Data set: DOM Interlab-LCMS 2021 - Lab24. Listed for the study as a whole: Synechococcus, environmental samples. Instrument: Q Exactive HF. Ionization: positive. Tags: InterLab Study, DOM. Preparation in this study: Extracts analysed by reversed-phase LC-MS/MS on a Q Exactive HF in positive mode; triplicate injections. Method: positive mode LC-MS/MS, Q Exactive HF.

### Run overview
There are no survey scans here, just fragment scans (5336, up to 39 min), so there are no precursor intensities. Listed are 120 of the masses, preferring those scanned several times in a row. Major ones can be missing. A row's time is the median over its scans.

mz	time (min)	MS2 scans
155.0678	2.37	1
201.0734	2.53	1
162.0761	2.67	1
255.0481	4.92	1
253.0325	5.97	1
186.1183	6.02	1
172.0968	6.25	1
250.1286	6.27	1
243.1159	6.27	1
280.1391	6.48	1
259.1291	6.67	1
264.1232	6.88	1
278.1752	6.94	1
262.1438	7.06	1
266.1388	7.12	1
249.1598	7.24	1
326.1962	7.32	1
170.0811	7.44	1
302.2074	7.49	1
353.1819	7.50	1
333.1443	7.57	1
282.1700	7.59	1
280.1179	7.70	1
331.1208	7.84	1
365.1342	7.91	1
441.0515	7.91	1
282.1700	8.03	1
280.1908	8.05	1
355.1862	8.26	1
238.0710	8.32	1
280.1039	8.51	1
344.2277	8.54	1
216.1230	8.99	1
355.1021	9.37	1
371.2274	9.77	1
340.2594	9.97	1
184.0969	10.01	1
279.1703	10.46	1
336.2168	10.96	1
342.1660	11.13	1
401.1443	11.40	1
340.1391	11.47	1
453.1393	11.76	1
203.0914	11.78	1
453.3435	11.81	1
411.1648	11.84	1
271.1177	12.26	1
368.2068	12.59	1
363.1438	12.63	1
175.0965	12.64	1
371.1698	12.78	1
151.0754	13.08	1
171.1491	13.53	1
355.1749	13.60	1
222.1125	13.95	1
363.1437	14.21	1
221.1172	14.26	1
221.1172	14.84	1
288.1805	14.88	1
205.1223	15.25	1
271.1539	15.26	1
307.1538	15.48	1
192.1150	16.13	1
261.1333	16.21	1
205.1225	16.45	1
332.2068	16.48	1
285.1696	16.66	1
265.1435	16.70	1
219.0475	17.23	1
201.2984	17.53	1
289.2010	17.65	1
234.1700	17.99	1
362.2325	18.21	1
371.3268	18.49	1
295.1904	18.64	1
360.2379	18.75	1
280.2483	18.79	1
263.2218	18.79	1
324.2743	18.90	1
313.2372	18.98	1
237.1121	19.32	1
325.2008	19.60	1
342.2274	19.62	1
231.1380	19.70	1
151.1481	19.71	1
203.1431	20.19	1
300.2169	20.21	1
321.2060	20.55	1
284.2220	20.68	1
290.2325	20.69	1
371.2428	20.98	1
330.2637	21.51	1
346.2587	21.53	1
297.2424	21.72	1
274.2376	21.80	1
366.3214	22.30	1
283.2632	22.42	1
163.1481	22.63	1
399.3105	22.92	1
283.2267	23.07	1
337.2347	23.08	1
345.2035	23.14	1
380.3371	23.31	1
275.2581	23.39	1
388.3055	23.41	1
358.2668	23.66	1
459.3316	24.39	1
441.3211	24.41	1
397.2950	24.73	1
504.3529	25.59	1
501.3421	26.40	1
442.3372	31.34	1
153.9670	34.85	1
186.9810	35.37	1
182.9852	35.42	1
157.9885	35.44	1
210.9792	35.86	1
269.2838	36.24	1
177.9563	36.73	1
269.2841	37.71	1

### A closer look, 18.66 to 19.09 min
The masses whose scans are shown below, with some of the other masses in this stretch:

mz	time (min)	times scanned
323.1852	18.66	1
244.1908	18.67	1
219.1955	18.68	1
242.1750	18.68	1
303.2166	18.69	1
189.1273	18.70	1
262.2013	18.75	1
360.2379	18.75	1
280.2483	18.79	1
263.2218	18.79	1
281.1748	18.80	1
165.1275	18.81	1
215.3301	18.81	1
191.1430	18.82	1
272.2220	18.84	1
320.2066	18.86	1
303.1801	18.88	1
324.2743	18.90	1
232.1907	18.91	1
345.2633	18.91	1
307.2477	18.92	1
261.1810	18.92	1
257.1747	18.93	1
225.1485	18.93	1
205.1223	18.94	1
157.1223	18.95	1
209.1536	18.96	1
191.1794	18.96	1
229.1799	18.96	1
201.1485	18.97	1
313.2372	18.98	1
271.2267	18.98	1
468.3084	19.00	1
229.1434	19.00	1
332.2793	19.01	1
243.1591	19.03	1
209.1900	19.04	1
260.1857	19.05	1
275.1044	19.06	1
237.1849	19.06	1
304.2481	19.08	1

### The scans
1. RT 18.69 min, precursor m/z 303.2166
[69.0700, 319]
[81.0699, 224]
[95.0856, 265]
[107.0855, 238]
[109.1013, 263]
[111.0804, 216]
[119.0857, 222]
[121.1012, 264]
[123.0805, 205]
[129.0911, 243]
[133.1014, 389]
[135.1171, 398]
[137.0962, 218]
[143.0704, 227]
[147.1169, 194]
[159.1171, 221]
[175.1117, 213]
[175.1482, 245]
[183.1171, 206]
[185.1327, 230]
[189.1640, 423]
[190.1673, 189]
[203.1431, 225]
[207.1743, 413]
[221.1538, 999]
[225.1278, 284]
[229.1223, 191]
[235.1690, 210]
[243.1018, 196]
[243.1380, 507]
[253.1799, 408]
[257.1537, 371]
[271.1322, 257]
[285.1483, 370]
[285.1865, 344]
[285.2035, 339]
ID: Likely formula C16H30O5 ([M+H]+, ion C16H31O5+). (p = 0.89).
Possible structures for C16H30O5 [M+H]+ (probability):
Plakortether F, CCC(CC1(C)CC(CC)C(OC)O1)C(O)CC(=O)OC, p=14%
dimethyl 3-hydroxytetradecanedioate, COC(=O)CCCCCCCCCCC(O)CC(=O)OC, p=4%
not listed, p=82%
Peaks:
253.1799 C15H25O3+
235.1690 C15H23O2+
221.1538 C14H21O2+
207.1743 C14H23O+
203.1431 C14H19O+
189.1640 C14H21+
185.1327 C14H17+
175.1482 C13H19+
159.1171 C12H15+
147.1169 C11H15+
143.0704 C7H11O3+
137.0962 C9H13O+
135.1171 C10H15+
133.1014 C10H13+
129.0911 C7H13O2+
123.0805 C8H11O+
121.1012 C9H13+
119.0857 C9H11+
111.0804 C7H11O+
109.1013 C8H13+
107.0855 C8H11+
95.0856 C7H11+
81.0699 C6H9+
69.0700 C5H9+

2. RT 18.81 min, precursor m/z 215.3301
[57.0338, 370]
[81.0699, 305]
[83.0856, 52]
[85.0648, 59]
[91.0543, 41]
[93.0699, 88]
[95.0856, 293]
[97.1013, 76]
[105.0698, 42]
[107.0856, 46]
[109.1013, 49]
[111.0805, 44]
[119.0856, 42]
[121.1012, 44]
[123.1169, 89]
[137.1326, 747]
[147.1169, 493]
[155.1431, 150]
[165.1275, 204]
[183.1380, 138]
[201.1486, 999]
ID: Not annotated.

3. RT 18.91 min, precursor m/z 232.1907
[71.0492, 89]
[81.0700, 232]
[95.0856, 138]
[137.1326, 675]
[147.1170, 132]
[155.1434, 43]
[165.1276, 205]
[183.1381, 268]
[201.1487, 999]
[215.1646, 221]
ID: The ion is C12H26NO3+. (p = 1.00). Likely class: Fatty Acyls.
Peaks:
215.1646 C12H23O3+ (loss of NH3)
201.1487 C11H21O3+ (loss of CH5N)
183.1381 C11H19O2+
165.1276 C11H17O+
155.1434 C10H19O+ (loss of C2H7NO2)
147.1170 C11H15+
137.1326 C10H17+
95.0856 C7H11+
81.0700 C6H9+
71.0492 C4H7O+

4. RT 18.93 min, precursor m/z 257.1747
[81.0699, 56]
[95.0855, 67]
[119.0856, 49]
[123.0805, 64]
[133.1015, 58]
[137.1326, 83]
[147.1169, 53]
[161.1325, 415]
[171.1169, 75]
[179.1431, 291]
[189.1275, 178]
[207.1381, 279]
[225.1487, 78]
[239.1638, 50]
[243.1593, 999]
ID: The ion is C14H25O4+. (p = 1.00).
Peaks:
243.1593 C13H23O4+ (loss of CH2)
239.1638 C14H23O3+ (loss of H2O)
225.1487 C13H21O3+ (loss of CH4O)
207.1381 C13H19O2+
189.1275 C13H17O+
179.1431 C12H19O+ (loss of C2H6O3)
171.1169 C13H15+
161.1325 C12H17+
147.1169 C11H15+
137.1326 C10H17+
133.1015 C10H13+
123.0805 C8H11O+
119.0856 C9H11+
95.0855 C7H11+
81.0699 C6H9+

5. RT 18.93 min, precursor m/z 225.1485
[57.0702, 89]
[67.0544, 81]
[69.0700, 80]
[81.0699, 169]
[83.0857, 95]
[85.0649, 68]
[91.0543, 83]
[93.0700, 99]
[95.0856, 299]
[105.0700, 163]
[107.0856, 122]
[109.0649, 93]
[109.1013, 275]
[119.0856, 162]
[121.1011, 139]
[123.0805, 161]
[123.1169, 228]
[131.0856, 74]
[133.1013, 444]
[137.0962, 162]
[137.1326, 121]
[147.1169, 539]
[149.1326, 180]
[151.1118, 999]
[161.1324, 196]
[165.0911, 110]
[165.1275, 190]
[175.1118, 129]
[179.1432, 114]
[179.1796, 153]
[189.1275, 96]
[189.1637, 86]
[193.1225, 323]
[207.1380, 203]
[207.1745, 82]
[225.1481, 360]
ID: The ion is C13H21O3+. (p = 1.00).
Peaks:
225.1481 C13H21O3+ precursor
207.1380 C13H19O2+ (loss of H2O)
193.1225 C12H17O2+ (loss of CH4O)
189.1275 C13H17O+ (loss of 2 H2O)
179.1432 C12H19O+ (loss of CH2O2)
175.1118 C12H15O+
165.1275 C11H17O+ (loss of C2H4O2)
165.0911 C10H13O2+ (loss of C3H8O)
161.1324 C12H17+ (loss of CH2O2 + H2O)
151.1118 C10H15O+ (loss of C3H6O2)
149.1326 C11H17+ (loss of C2H4O3)
147.1169 C11H15+ (loss of C2H6O3)
137.1326 C10H17+ (loss of C3H4O3)
137.0962 C9H13O+ (loss of C4H8O2)
133.1013 C10H13+ (loss of C3H8O3)
131.0856 C10H11+
123.1169 C9H15+
123.0805 C8H11O+
121.1011 C9H13+
119.0856 C9H11+
109.1013 C8H13+
109.0649 C7H9O+
107.0856 C8H11+
105.0700 C8H9+
95.0856 C7H11+
93.0700 C7H9+
91.0543 C7H7+
85.0649 C5H9O+
83.0857 C6H11+
81.0699 C6H9+
69.0700 C5H9+
67.0544 C5H7+
57.0702 C4H9+

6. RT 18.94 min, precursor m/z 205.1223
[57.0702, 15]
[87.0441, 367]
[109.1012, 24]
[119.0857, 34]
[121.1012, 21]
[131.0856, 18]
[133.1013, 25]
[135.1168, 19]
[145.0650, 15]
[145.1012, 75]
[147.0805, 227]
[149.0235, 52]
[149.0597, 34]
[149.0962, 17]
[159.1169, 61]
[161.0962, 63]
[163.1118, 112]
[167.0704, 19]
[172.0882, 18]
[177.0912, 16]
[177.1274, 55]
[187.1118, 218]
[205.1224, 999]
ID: The ion is C13H17O2+. (p = 0.99).
Peaks:
205.1224 C13H17O2+ precursor
187.1118 C13H15O+ (loss of H2O)
177.1274 C12H17O+ (loss of CO)
177.0912 C11H13O2+ (loss of C2H4)
163.1118 C11H15O+ (loss of C2H2O)
161.0962 C11H13O+ (loss of C2H4O)
159.1169 C12H15+ (loss of CH2O2)
149.0962 C10H13O+ (loss of C3H4O)
149.0597 C9H9O2+ (loss of C4H8)
147.0805 C10H11O+ (loss of C3H6O)
145.1012 C11H13+ (loss of C2H4O2)
145.0650 C10H9O+ (loss of C3H8O)
135.1168 C10H15+ (loss of C3H2O2)
133.1013 C10H13+ (loss of C3H4O2)
131.0856 C10H11+ (loss of C3H6O2)
121.1012 C9H13+ (loss of C4H4O2)
119.0857 C9H11+ (loss of C4H6O2)
109.1012 C8H13+ (loss of C5H4O2)
87.0441 C4H7O2+
57.0702 C4H9+

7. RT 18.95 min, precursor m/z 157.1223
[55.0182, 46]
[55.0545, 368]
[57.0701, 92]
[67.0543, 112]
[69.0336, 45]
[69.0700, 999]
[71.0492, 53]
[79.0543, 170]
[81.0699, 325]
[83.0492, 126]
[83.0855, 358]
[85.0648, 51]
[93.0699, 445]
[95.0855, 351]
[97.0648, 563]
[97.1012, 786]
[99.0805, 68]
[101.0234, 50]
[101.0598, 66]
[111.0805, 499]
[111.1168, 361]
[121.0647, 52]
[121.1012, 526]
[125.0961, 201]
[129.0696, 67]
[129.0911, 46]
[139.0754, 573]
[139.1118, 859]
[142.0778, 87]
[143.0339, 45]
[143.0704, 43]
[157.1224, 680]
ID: The ion is C9H17O2+. (p = 1.00). Likely class: Lactones.
Peaks:
157.1224 C9H17O2+ precursor
139.1118 C9H15O+ (loss of H2O)
129.0911 C7H13O2+ (loss of C2H4)
125.0961 C8H13O+ (loss of CH4O)
121.1012 C9H13+ (loss of 2 H2O)
111.1168 C8H15+ (loss of CH2O2)
111.0805 C7H11O+ (loss of C2H6O)
101.0598 C5H9O2+ (loss of C4H8)
99.0805 C6H11O+ (loss of C3H6O)
97.1012 C7H13+ (loss of C2H4O2)
97.0648 C6H9O+ (loss of C3H8O)
95.0855 C7H11+ (loss of C2H6O2)
93.0699 C7H9+
85.0648 C5H9O+ (loss of C4H8O)
83.0855 C6H11+ (loss of C3H6O2)
83.0492 C5H7O+ (loss of C4H10O)
81.0699 C6H9+ (loss of C3H8O2)
79.0543 C6H7+
71.0492 C4H7O+ (loss of C5H10O)
69.0700 C5H9+ (loss of C4H8O2)
69.0336 C4H5O+ (loss of C5H12O)
67.0543 C5H7+ (loss of C4H10O2)
57.0701 C4H9+
55.0545 C4H7+
55.0182 C3H3O+

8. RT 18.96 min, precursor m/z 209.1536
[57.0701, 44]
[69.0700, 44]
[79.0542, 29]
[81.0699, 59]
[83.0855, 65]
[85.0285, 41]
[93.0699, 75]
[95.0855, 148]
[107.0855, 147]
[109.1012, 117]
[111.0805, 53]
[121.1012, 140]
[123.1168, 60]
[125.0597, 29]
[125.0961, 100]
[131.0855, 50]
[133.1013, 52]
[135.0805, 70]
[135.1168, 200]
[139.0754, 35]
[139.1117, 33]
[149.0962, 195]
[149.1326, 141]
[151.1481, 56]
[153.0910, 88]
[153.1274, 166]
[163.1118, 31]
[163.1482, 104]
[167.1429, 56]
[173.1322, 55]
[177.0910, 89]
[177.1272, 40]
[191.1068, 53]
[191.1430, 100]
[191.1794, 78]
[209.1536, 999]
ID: The ion is C13H21O2+. (p = 1.00).
Peaks:
209.1536 C13H21O2+ precursor
191.1430 C13H19O+ (loss of H2O)
177.1272 C12H17O+ (loss of CH4O)
173.1322 C13H17+ (loss of 2 H2O)
167.1429 C11H19O+ (loss of C2H2O)
163.1482 C12H19+ (loss of CH2O2)
163.1118 C11H15O+ (loss of C2H6O)
153.1274 C10H17O+ (loss of C3H4O)
153.0910 C9H13O2+ (loss of C4H8)
151.1481 C11H19+ (loss of C2H2O2)
149.1326 C11H17+ (loss of C2H4O2)
149.0962 C10H13O+ (loss of C3H8O)
139.1117 C9H15O+ (loss of C4H6O)
139.0754 C8H11O2+ (loss of C5H10)
135.1168 C10H15+ (loss of C3H6O2)
135.0805 C9H11O+ (loss of C4H10O)
133.1013 C10H13+ (loss of C3H8O2)
131.0855 C10H11+
125.0961 C8H13O+ (loss of C5H8O)
125.0597 C7H9O2+ (loss of C6H12)
123.1168 C9H15+ (loss of C4H6O2)
121.1012 C9H13+ (loss of C4H8O2)
111.0805 C7H11O+ (loss of C6H10O)
109.1012 C8H13+
107.0855 C8H11+
95.0855 C7H11+
93.0699 C7H9+
85.0285 C4H5O2+
83.0855 C6H11+
81.0699 C6H9+
79.0542 C6H7+
69.0700 C5H9+
57.0701 C4H9+

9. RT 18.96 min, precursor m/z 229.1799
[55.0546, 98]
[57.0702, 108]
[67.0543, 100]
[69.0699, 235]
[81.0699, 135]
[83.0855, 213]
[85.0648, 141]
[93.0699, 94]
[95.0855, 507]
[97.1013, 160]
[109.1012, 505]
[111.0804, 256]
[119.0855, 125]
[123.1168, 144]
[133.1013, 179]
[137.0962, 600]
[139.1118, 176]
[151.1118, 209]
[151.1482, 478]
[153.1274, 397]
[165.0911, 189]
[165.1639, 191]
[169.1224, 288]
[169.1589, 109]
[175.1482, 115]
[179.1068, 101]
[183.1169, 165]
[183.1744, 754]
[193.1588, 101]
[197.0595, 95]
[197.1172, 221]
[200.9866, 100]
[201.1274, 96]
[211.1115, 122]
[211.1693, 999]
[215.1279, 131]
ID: Likely formula C13H24O3 ([M+H]+, ion C13H25O3+). (p = 0.95).
Peaks:
211.1693 C13H23O2+ (loss of H2O)
193.1588 C13H21O+ (loss of 2 H2O)
183.1744 C12H23O+ (loss of CH2O2)
175.1482 C13H19+ (loss of 3 H2O)
169.1589 C11H21O+ (loss of C2H4O2)
169.1224 C10H17O2+ (loss of C3H8O)
165.1639 C12H21+ (loss of CH2O2 + H2O)
153.1274 C10H17O+ (loss of C3H8O2)
151.1482 C11H19+ (loss of C2H6O3)
151.1118 C10H15O+
139.1118 C9H15O+ (loss of C4H10O2)
133.1013 C10H13+
123.1168 C9H15+
119.0855 C9H11+
111.0804 C7H11O+
109.1012 C8H13+
97.1013 C7H13+
95.0855 C7H11+
93.0699 C7H9+
85.0648 C5H9O+
83.0855 C6H11+
81.0699 C6H9+
69.0699 C5H9+
67.0543 C5H7+
57.0702 C4H9+
55.0546 C4H7+

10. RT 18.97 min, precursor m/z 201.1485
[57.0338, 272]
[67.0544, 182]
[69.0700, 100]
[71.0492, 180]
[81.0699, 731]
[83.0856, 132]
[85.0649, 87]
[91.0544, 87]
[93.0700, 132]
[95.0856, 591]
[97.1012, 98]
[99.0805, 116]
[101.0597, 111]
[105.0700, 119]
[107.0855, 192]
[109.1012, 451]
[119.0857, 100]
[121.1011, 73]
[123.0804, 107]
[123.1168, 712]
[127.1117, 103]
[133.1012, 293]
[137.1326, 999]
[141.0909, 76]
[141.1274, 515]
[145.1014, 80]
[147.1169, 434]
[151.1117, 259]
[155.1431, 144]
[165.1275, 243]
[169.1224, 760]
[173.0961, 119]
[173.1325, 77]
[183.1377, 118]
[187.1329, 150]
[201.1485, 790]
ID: The ion is C11H21O3+. Possibly formed in the source. (p = 1.00).
Peaks:
201.1485 C11H21O3+ precursor
187.1329 C10H19O3+ (loss of CH2)
183.1377 C11H19O2+ (loss of H2O)
169.1224 C10H17O2+ (loss of CH4O)
165.1275 C11H17O+ (loss of 2 H2O)
155.1431 C10H19O+ (loss of CH2O2)
151.1117 C10H15O+
147.1169 C11H15+ (loss of 3 H2O)
141.1274 C9H17O+ (loss of C2H4O2)
141.0909 C8H13O2+ (loss of C3H8O)
137.1326 C10H17+ (loss of CH2O2 + H2O)
133.1012 C10H13+
127.1117 C8H15O+ (loss of C3H6O2)
123.1168 C9H15+ (loss of C2H6O3)
123.0804 C8H11O+
121.1011 C9H13+
119.0857 C9H11+
109.1012 C8H13+ (loss of C3H8O3)
107.0855 C8H11+
105.0700 C8H9+
101.0597 C5H9O2+
99.0805 C6H11O+
97.1012 C7H13+
95.0856 C7H11+
93.0700 C7H9+
91.0544 C7H7+
85.0649 C5H9O+
83.0856 C6H11+
81.0699 C6H9+
71.0492 C4H7O+
69.0700 C5H9+
67.0544 C5H7+
57.0338 C3H5O+

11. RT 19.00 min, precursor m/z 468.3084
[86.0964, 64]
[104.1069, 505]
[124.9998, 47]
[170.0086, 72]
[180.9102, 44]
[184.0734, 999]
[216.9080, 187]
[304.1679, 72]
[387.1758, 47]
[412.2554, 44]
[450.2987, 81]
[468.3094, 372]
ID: LPC 14:0, C22H46NO7P, [M+H]+; lysophosphatidylcholine by its class-specific fragments. Branching and the place of the chain on the backbone are not determined.
Peaks:
468.3094 C22H47NO7P+ precursor
450.2987 C22H45NO6P+ (loss of H2O)
184.0734 C5H15NO4P+
124.9998 C2H6O4P+
104.1069 C5H14NO+
86.0964 C5H12N+

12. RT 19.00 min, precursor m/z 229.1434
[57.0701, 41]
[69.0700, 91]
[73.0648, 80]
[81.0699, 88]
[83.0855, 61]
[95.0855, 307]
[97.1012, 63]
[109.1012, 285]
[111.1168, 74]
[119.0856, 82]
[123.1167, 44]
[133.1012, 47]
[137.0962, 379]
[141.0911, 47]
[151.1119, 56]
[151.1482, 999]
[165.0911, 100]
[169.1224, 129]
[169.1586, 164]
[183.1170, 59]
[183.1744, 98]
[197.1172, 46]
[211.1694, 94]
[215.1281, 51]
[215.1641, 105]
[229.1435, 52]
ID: Likely formula C12H20O4 ([M+H]+, ion C12H21O4+). (p = 0.95).
Peaks:
229.1435 C12H21O4+ precursor
215.1281 C11H19O4+ (loss of CH2)
197.1172 C11H17O3+ (loss of CH4O)
169.1224 C10H17O2+ (loss of C2H4O2)
165.0911 C10H13O2+
151.1482 C11H19+ (loss of CH2O4)
151.1119 C10H15O+ (loss of C2H6O3)
141.0911 C8H13O2+ (loss of C4H8O2)
137.0962 C9H13O+ (loss of C3H8O3)
133.1012 C10H13+
123.1167 C9H15+
119.0856 C9H11+
111.1168 C8H15+
109.1012 C8H13+
97.1012 C7H13+
95.0855 C7H11+
83.0855 C6H11+
81.0699 C6H9+
73.0648 C4H9O+
69.0700 C5H9+
57.0701 C4H9+

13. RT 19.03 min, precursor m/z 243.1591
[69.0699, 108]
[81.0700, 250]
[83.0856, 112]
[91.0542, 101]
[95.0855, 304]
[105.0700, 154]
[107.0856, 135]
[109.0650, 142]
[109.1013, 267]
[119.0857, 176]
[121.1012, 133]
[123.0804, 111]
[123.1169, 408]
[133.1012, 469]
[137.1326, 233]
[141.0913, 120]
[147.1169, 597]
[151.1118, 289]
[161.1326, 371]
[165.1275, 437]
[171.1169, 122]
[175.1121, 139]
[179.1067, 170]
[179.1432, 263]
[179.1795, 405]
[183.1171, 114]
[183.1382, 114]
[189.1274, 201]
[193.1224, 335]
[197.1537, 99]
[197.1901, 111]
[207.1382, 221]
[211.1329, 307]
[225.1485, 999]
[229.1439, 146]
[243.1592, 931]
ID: The ion is C13H23O4+. (p = 1.00).
Peaks:
243.1592 C13H23O4+ precursor
229.1439 C12H21O4+ (loss of CH2)
225.1485 C13H21O3+ (loss of H2O)
211.1329 C12H19O3+ (loss of CH4O)
207.1382 C13H19O2+ (loss of 2 H2O)
197.1537 C12H21O2+ (loss of CH2O2)
193.1224 C12H17O2+
189.1274 C13H17O+ (loss of 3 H2O)
183.1382 C11H19O2+ (loss of C2H4O2)
179.1432 C12H19O+ (loss of CH2O2 + H2O)
179.1067 C11H15O2+
175.1121 C12H15O+
171.1169 C13H15+
165.1275 C11H17O+ (loss of C2H6O3)
161.1326 C12H17+
151.1118 C10H15O+ (loss of C3H8O3)
147.1169 C11H15+
141.0913 C8H13O2+
137.1326 C10H17+
133.1012 C10H13+
123.1169 C9H15+
123.0804 C8H11O+
121.1012 C9H13+
119.0857 C9H11+
109.1013 C8H13+
109.0650 C7H9O+
107.0856 C8H11+
105.0700 C8H9+
95.0855 C7H11+
91.0542 C7H7+
83.0856 C6H11+
81.0700 C6H9+
69.0699 C5H9+

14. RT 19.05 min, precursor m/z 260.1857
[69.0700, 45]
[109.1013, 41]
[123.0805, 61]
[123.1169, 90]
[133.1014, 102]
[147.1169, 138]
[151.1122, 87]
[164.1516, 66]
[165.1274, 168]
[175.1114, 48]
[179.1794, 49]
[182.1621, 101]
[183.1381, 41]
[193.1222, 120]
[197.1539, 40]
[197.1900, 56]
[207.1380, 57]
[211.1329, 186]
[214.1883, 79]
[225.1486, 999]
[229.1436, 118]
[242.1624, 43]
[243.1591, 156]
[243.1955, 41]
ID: The ion is C13H26NO4+. (p = 1.00).
Peaks:
243.1591 C13H23O4+ (loss of NH3)
229.1436 C12H21O4+ (loss of CH5N)
225.1486 C13H21O3+ (loss of H2O + NH3)
211.1329 C12H19O3+
207.1380 C13H19O2+ (loss of 2 H2O + NH3)
197.1539 C12H21O2+ (loss of CH5NO2)
193.1222 C12H17O2+
183.1381 C11H19O2+ (loss of C2H7NO2)
175.1114 C12H15O+
165.1274 C11H17O+
151.1122 C10H15O+
147.1169 C11H15+
133.1014 C10H13+
123.1169 C9H15+
123.0805 C8H11O+
109.1013 C8H13+
69.0700 C5H9+

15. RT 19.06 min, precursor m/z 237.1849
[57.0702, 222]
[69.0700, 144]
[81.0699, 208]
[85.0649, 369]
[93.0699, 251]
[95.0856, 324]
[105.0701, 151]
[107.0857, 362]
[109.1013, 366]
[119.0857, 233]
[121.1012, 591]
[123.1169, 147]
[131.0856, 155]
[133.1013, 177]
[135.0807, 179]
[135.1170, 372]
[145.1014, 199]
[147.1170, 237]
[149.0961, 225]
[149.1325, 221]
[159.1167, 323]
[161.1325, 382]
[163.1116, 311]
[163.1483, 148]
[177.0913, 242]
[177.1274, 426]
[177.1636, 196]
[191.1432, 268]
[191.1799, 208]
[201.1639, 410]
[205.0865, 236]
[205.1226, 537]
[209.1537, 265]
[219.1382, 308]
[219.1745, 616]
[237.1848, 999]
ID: The ion is C15H25O2+. (p = 1.00).
Peaks:
237.1848 C15H25O2+ precursor
219.1745 C15H23O+ (loss of H2O)
209.1537 C13H21O2+ (loss of C2H4)
201.1639 C15H21+ (loss of 2 H2O)
191.1799 C14H23+ (loss of CH2O2)
191.1432 C13H19O+ (loss of C2H6O)
177.1636 C13H21+ (loss of C2H4O2)
177.1274 C12H17O+ (loss of C3H8O)
163.1483 C12H19+ (loss of C3H6O2)
163.1116 C11H15O+ (loss of C4H10O)
161.1325 C12H17+ (loss of C3H8O2)
159.1167 C12H15+
149.1325 C11H17+ (loss of C4H8O2)
149.0961 C10H13O+ (loss of C5H12O)
147.1170 C11H15+ (loss of C4H10O2)
135.1170 C10H15+
135.0807 C9H11O+
133.1013 C10H13+
123.1169 C9H15+
121.1012 C9H13+
119.0857 C9H11+
109.1013 C8H13+
107.0857 C8H11+
105.0701 C8H9+
95.0856 C7H11+
93.0699 C7H9+
85.0649 C5H9O+
81.0699 C6H9+
69.0700 C5H9+
57.0702 C4H9+

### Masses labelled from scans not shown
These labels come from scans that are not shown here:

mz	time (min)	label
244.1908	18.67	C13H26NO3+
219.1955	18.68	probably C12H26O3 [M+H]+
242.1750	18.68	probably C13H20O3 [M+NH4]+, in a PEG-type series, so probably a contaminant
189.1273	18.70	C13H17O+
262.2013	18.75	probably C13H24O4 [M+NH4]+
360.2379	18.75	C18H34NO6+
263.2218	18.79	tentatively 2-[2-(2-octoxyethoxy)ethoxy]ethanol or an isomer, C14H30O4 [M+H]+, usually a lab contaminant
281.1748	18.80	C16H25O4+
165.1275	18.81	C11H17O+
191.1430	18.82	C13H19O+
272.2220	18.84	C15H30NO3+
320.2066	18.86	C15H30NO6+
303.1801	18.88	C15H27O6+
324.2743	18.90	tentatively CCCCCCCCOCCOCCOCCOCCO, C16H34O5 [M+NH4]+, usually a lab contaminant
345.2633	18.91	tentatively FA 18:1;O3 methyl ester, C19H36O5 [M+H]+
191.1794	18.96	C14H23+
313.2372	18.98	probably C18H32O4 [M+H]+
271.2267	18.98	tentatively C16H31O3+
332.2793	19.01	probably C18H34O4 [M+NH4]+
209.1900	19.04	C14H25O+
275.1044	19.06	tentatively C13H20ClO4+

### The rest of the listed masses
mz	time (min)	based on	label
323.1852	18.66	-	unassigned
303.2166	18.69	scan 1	probably C16H30O5 [M+H]+
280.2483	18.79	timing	probably [M+NH4]+ of the molecule that gives 263.2218 (tentatively 2-[2-(2-octoxyethoxy)ethoxy]ethanol or an isomer), usually a lab contaminant
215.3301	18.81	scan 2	unassigned
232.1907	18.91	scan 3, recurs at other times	C12H26NO3+ (perhaps background, or a peak's tail)
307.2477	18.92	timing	probably [M+H]+ of the molecule that gives 324.2743 (tentatively CCCCCCCCOCCOCCOCCOCCO), usually a lab contaminant
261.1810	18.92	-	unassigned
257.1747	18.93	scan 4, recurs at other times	C14H25O4+ (perhaps background, or a peak's tail)
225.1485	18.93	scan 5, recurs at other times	C13H21O3+ (perhaps background, or a peak's tail)
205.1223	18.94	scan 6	C13H17O2+
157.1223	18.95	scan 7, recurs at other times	C9H17O2+ (perhaps background, or a peak's tail)
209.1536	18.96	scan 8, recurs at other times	C13H21O2+ (perhaps background, or a peak's tail)
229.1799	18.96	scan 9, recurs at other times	probably C13H24O3 [M+H]+ (perhaps background, or a peak's tail)
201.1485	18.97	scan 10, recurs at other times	C11H21O3+ (perhaps background, or a peak's tail)
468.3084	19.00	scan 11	LPC 14:0, C22H46NO7P [M+H]+
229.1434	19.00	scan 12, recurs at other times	probably C12H20O4 [M+H]+ (perhaps background, or a peak's tail)
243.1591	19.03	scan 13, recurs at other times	C13H23O4+ (perhaps background, or a peak's tail)
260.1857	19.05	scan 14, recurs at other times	C13H26NO4+ (perhaps background, or a peak's tail)
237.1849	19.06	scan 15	C15H25O2+
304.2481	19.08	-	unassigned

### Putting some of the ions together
- At 18.79 min, 2 masses probably come from one molecule, tentatively 2-[2-(2-octoxyethoxy)ethoxy]ethanol or an isomer (C14H30O4), usually a lab contaminant: 263.2218 [M+H]+ and 280.2483 [M+NH4]+.
- At 18.90 min, 2 masses probably come from one molecule, tentatively CCCCCCCCOCCOCCOCCOCCO (C16H34O5), usually a lab contaminant: 324.2743 [M+NH4]+ and 307.2477 [M+H]+.